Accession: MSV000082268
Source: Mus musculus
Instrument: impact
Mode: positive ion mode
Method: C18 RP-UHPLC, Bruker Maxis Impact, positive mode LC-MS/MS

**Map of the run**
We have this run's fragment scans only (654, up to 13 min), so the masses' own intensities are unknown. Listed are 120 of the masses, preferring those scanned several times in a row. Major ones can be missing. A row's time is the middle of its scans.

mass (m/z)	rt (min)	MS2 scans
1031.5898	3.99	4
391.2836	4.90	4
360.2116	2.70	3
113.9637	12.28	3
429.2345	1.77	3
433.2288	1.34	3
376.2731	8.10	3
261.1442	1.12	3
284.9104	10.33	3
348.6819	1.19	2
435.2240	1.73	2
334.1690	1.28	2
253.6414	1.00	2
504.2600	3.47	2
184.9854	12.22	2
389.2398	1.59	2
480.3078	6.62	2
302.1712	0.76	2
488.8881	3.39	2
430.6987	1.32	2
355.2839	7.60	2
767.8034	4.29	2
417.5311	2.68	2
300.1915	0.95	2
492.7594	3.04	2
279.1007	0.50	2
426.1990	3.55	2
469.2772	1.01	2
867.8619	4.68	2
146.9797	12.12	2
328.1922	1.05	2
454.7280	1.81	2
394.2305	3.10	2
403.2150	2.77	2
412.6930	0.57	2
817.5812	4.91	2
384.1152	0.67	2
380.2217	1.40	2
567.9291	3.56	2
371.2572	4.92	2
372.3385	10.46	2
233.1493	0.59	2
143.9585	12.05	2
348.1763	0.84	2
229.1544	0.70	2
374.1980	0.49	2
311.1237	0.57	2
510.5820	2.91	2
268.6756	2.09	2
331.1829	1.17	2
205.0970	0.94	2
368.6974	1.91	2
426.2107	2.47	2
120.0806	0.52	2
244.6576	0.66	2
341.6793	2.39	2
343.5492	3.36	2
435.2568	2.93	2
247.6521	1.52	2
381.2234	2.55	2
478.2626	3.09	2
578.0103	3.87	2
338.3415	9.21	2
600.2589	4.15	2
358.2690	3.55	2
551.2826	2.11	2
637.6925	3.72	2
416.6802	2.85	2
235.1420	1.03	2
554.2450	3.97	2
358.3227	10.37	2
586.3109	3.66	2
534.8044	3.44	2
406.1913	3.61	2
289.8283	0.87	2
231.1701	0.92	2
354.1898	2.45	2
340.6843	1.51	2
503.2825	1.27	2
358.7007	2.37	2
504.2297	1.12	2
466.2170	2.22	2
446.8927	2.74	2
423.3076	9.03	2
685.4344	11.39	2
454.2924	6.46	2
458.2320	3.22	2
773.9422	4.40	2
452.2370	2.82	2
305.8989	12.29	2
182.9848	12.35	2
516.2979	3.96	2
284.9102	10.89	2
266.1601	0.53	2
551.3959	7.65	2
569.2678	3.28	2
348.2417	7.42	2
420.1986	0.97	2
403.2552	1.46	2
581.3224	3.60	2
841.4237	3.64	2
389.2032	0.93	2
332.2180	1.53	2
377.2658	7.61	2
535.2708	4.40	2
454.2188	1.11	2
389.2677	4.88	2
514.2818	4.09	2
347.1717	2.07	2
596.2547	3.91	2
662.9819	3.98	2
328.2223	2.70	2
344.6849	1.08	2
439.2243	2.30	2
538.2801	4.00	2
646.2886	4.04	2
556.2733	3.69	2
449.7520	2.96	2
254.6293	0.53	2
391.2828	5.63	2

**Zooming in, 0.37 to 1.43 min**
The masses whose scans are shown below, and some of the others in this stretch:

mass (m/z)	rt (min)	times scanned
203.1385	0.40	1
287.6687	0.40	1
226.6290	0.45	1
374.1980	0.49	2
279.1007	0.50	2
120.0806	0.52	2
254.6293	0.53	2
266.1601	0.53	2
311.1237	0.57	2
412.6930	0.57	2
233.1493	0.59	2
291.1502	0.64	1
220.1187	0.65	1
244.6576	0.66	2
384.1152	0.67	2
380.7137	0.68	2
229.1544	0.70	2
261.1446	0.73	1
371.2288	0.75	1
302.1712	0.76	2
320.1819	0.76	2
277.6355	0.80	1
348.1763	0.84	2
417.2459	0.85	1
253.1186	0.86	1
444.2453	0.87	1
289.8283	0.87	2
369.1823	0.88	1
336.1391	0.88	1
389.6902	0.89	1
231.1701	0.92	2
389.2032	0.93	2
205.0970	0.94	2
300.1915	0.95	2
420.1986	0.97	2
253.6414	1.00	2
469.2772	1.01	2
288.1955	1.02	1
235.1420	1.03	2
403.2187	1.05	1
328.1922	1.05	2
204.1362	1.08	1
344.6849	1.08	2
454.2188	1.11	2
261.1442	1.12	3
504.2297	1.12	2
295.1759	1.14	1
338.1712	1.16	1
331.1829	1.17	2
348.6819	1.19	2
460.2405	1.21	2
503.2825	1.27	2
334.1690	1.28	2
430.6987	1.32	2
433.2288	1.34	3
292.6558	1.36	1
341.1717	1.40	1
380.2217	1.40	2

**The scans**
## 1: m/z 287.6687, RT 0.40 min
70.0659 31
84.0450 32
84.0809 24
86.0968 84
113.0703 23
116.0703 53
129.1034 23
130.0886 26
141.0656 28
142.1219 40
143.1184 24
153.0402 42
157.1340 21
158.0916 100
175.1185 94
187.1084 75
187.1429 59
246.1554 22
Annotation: Low-mass fragments fit 86.0968 C5H12N+, 84.0809 C5H10N+. Commonly read as 86.0968 (leucine or isoleucine immonium), 84.0809 (lysine or pipecolate immonium), though other structures fit.

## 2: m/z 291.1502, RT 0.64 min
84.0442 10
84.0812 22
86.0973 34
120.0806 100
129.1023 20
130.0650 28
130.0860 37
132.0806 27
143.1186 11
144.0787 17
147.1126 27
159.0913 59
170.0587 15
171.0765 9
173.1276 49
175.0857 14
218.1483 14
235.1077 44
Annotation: Low-mass fragments fit 159.0913 C10H11N2+, 132.0806 C9H10N+, 130.0860 C6H12NO2+, 130.0650 C9H8N+, 84.0812 C5H10N+, 84.0442 C4H6NO+. Commonly read as 159.0913 (tryptophan immonium), 130.0650 (indole methylene), 84.0812 (lysine or pipecolate immonium), though other structures fit.

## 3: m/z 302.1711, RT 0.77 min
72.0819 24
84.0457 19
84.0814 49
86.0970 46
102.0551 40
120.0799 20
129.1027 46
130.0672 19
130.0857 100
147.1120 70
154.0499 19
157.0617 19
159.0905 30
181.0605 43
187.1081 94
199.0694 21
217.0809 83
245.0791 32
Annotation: Tentative composition C13H24N3O5+. Another ion of the same compound would help confirm this.
Peak formulas, by exact mass: 217.0809 C8H13N2O5+ (loss of C5H11N); 159.0905 C10H11N2+; 154.0499 C7H8NO3+; 130.0857 C6H12NO2+; 102.0551 C4H8NO2+; 86.0970 C5H12N+; 84.0814 C5H10N+

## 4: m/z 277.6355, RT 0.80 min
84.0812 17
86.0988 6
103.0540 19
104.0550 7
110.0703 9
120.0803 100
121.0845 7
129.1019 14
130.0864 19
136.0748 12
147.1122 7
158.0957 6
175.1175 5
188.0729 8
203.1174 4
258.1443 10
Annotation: No annotation.

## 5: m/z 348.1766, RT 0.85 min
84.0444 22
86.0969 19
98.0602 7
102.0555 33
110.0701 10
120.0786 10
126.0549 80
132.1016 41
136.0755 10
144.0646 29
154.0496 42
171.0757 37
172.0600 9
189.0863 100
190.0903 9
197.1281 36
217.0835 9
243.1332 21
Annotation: C14H26N3O7+; most likely C14H25N3O7 as [M+H]+. No structure assigned.
Possible structures for C14H25N3O7 [M+H]+ (probability): Ser-Glu-Leu, CC(C)CC(NC(=O)C(CCC(=O)O)NC(=O)C(N)CO)C(=O)O 0.12; Ser-Glu-Ile, CCC(C)C(NC(=O)C(CCC(=O)O)NC(=O)C(N)CO)C(=O)O 0.10; something else 0.78
Peak formulas, by exact mass: 243.1332 C11H19N2O4+; 197.1281 C10H17N2O2+; 189.0863 C7H13N2O4+; 172.0600 C7H10NO4+; 171.0757 C7H11N2O3+; 154.0496 C7H8NO3+; 144.0646 C6H10NO3+; 136.0755 C8H10NO+; 132.1016 C6H14NO2+; 126.0549 C6H8NO2+; 110.0701 C5H8N3+; 102.0555 C4H8NO2+; 98.0602 C5H8NO+; 86.0969 C5H12N+; 84.0444 C4H6NO+

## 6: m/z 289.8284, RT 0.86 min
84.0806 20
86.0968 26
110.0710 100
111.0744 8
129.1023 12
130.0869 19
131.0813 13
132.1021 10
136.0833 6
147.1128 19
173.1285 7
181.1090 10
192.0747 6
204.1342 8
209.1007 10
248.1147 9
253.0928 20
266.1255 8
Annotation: Low-mass fragments fit 86.0968 C5H12N+, 84.0806 C5H10N+. Commonly read as 86.0968 (leucine or isoleucine immonium), 84.0806 (lysine or pipecolate immonium), though other structures fit.

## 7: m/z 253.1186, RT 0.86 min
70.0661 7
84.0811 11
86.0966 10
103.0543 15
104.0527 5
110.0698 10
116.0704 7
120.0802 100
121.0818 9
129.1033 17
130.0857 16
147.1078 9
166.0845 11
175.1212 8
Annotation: [M+H]+ of C12H16N2O4; a weak lead is Ser-phe, NC(CO)C(=O)NC(Cc1ccccc1)C(=O)O or something close to it. Class: Carboxylic acids and derivatives.
Possible structures for C12H16N2O4 [M+H]+ (probability): Ser-phe, NC(CO)C(=O)NC(Cc1ccccc1)C(=O)O 0.34; H-Phe-Ser-OH, NC(Cc1ccccc1)C(=O)NC(CO)C(=O)O 0.03; something else 0.63
Peak formulas, by exact mass: 130.0857 C6H12NO2+; 116.0704 C5H10NO2+; 103.0543 C8H7+; 86.0966 C5H12N+; 84.0811 C5H10N+

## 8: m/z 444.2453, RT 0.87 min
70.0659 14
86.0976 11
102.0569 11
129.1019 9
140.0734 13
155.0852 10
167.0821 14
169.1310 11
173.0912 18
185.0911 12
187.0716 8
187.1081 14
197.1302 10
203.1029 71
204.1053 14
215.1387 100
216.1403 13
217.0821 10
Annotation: C19H34N5O7+; most likely C19H33N5O7 as [M+H]+. No structure assigned. This scan alone may not settle the call.
Possible structures for C19H33N5O7 [M+H]+ (probability): CCC(C)C(NC(=O)C(N)CO)C(=O)N1CCCC1C(=O)NC(CCC(N)=O)C(=O)O (in silico) 0.06; CC(C)CC(NC(=O)C(N)CO)C(=O)N1CCCC1C(=O)NC(CCC(N)=O)C(=O)O (in silico) 0.04; something else 0.90
Peak formulas, by exact mass: 217.0821 C8H13N2O5+; 215.1387 C10H19N2O3+; 203.1029 C8H15N2O4+; 187.0716 C7H11N2O4+; 185.0911 C8H13N2O3+; 173.0912 C7H13N2O3+; 155.0852 C12H11+

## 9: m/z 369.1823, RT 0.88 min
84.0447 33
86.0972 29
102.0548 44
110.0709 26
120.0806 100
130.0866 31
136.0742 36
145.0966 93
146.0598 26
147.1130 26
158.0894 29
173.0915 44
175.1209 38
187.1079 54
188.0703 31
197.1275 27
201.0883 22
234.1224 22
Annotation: Low-mass fragments fit 173.0915 C7H13N2O3+, 145.0966 C6H13N2O2+, 110.0709 C5H8N3+, 102.0548 C4H8NO2+, 84.0447 C4H6NO+. Commonly read as 110.0709 (histidine immonium), 84.0447 (glutamate or glutamine fragment), though other structures fit.

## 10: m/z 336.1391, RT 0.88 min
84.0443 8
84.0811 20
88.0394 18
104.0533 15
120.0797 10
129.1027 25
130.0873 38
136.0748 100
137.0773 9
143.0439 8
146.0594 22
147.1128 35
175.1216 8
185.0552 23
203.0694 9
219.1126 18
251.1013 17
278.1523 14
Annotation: Low-mass fragments fit 143.0439 C5H7N2O3+, 88.0394 C3H6NO2+, 84.0811 C5H10N+, 84.0443 C4H6NO+. Commonly read as 84.0811 (lysine or pipecolate immonium), though other structures fit.

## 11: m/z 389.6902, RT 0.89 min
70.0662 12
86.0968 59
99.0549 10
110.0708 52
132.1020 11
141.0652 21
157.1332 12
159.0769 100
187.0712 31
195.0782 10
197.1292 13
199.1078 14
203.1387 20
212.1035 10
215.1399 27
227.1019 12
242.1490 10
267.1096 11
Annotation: Low-mass fragments fit 157.1332 C8H17N2O+, 141.0652 C6H9N2O2+, 132.1020 C6H14NO2+, 110.0708 C5H8N3+, 99.0549 C4H7N2O+, 86.0968 C5H12N+. Commonly read as 110.0708 (histidine immonium), 86.0968 (leucine or isoleucine immonium), though other structures fit.

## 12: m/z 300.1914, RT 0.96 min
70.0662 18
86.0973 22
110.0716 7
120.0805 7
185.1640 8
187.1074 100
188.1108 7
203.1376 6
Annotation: C14H26N3O4+; most likely C14H25N3O4 as [M+H]+. No structure assigned. This scan alone may not settle the call.
Peak formulas, by exact mass: 203.1376 C9H19N2O3+ (loss of C5H7NO); 187.1074 C8H15N2O3+; 185.1640 C10H21N2O+; 110.0716 C5H8N3+

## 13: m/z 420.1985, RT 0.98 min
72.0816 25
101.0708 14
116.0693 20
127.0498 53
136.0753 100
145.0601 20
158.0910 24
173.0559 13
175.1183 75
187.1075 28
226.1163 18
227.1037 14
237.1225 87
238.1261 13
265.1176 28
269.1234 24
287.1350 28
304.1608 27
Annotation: Low-mass fragments fit 158.0910 C6H12N3O2+, 145.0601 C5H9N2O3+, 136.0753 C8H10NO+, 127.0498 C5H7N2O2+, 116.0693 C5H10NO2+, 101.0708 C4H9N2O+. Commonly read as 136.0753 (tyrosine immonium), though other structures fit.

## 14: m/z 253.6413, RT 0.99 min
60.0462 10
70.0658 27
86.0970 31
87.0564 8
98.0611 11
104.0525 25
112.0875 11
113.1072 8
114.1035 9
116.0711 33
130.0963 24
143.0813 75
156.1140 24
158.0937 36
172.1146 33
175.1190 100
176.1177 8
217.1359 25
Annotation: Unknown.

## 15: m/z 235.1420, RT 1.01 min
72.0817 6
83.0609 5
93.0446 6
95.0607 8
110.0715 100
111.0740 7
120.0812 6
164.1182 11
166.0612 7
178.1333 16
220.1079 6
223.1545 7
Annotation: Low-mass fragments fit 95.0607 C5H7N2+, 93.0446 C5H5N2+.

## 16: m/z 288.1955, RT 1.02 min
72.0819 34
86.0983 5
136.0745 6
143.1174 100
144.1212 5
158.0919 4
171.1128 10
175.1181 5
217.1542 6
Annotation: Tentative composition C18H26NO2+. The call may need more than this one scan. Some main peaks are unassigned, so the spectrum may be mixed.

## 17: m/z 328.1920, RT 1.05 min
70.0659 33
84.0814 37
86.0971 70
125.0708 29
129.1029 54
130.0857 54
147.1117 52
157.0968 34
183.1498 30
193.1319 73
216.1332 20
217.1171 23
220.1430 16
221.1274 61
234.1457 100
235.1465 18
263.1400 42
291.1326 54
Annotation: Low-mass fragments fit 130.0857 C6H12NO2+, 125.0708 C6H9N2O+.

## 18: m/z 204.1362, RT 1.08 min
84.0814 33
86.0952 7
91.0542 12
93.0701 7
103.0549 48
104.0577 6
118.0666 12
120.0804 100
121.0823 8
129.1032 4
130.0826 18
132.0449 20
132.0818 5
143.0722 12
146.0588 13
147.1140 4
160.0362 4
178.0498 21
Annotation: Low-mass fragments fit 93.0701 C7H9+.

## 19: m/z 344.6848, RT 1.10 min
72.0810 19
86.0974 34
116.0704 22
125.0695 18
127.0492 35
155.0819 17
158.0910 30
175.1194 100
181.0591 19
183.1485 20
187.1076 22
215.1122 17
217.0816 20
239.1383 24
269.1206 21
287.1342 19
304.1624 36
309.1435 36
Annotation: Low-mass fragments fit 127.0492 C5H7N2O2+, 116.0704 C5H10NO2+, 72.0810 C4H10N+.

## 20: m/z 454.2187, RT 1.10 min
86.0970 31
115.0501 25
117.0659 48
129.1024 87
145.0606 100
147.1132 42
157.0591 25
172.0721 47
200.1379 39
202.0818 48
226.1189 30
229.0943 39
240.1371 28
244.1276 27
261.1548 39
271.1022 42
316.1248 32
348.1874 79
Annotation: Unknown.

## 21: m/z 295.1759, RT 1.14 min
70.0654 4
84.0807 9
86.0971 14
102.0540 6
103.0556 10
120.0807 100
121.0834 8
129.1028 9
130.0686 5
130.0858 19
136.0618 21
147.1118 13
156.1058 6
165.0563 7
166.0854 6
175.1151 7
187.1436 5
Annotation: Tentative composition C14H23N4O3+. The call may need more than this one scan.
Peak formulas, by exact mass: 187.1436 C9H19N2O2+; 166.0854 C9H12NO2+; 136.0618 C7H8N2O+•; 130.0858 C6H12NO2+; 102.0540 C4H8NO2+; 86.0971 C5H12N+; 84.0807 C5H10N+; 70.0654 C4H8N+

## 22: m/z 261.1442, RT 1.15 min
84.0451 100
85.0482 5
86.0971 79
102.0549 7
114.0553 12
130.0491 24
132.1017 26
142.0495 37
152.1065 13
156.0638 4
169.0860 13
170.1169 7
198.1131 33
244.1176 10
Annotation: Composition C11H21N2O5+; not identified further. Class: Carboxylic acids and derivatives.
Peak formulas, by exact mass: 244.1176 C11H18NO5+ (loss of NH3); 170.1169 C9H16NO2+ (loss of C2H5NO3); 169.0860 C9H13O3+ (loss of C2H8N2O2); 152.1065 C9H14NO+; 142.0495 C6H8NO3+; 132.1017 C6H14NO2+; 130.0491 C5H8NO3+; 114.0553 C5H8NO2+; 102.0549 C4H8NO2+; 86.0971 C5H12N+

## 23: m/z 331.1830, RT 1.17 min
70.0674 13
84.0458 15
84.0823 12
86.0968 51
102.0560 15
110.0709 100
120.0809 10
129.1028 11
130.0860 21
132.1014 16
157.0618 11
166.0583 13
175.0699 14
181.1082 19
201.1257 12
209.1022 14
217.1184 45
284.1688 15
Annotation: Low-mass fragments fit 132.1014 C6H14NO2+, 130.0860 C6H12NO2+, 110.0709 C5H8N3+, 86.0968 C5H12N+. Commonly read as 110.0709 (histidine immonium), 86.0968 (leucine or isoleucine immonium), though other structures fit.

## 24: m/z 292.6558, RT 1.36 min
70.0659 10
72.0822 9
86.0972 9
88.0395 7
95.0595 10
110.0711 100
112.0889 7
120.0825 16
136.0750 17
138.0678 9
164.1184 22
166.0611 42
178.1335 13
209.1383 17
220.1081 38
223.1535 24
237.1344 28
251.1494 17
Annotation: Low-mass fragments fit 88.0395 C3H6NO2+.

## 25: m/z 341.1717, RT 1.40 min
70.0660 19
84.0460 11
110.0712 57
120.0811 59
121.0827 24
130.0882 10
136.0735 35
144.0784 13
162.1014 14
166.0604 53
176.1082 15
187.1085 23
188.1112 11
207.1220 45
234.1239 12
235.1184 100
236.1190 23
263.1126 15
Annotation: Tentative composition C17H21N6O2+.
Peak formulas, by exact mass: 235.1184 C11H15N4O2+; 234.1239 C12H16N3O2+; 166.0604 C7H8N3O2+; 162.1014 C9H12N3+; 136.0735 C6H8N4+•; 110.0712 C5H8N3+

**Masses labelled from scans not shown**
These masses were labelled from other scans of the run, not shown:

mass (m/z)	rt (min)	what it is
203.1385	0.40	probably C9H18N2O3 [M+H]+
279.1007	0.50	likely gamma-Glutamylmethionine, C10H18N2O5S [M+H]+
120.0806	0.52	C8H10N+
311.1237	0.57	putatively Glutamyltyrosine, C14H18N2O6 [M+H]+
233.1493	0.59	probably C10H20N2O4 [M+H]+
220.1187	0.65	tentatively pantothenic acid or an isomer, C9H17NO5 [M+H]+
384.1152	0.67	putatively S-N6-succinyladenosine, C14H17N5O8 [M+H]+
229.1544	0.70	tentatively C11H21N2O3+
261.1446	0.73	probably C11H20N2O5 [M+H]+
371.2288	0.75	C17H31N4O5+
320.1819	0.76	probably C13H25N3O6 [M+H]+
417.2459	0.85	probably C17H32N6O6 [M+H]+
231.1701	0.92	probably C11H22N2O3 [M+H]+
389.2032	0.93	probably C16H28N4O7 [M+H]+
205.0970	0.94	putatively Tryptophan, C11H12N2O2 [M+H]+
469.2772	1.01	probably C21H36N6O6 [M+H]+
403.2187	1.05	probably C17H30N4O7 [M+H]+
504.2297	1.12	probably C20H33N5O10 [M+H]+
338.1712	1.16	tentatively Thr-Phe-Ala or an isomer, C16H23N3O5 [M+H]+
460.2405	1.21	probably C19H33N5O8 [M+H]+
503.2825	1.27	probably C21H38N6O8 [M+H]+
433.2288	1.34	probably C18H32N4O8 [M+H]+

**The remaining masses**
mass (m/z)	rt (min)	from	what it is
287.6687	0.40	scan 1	not assigned
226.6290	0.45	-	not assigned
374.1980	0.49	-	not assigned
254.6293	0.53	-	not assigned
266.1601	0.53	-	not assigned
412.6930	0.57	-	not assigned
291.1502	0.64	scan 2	not assigned
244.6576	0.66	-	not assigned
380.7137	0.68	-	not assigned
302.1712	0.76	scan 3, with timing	probably [M+H-H2O]+ of the molecule that gives 320.1819 (C13H25N3O6)
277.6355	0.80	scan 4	not assigned
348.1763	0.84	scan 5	probably C14H25N3O7 [M+H]+
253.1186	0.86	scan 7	tentatively Ser-phe or an isomer, C12H16N2O4 [M+H]+
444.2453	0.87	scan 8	probably C19H33N5O7 [M+H]+
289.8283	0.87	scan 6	not assigned
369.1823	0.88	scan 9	not assigned
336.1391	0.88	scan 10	not assigned
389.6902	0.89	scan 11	not assigned
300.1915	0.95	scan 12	probably C14H25N3O4 [M+H]+
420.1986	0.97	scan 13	not assigned
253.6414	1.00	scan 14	not assigned
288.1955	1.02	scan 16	tentatively C18H26NO2+ (the spectrum may be mixed)
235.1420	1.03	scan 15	not assigned
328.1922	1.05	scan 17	not assigned
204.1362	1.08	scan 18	not assigned
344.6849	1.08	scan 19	not assigned
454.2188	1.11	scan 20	not assigned
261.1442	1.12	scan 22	C11H21N2O5+
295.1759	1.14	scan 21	tentatively C14H23N4O3+
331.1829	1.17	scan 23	not assigned
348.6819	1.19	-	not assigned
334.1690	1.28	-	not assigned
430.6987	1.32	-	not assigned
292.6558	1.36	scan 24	not assigned
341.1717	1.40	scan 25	tentatively C17H21N6O2+
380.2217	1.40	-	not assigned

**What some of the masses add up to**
- At 0.76 min, 2 masses probably come from one molecule, C13H25N3O6: 320.1819 [M+H]+ and 302.1712 [M+H-H2O]+.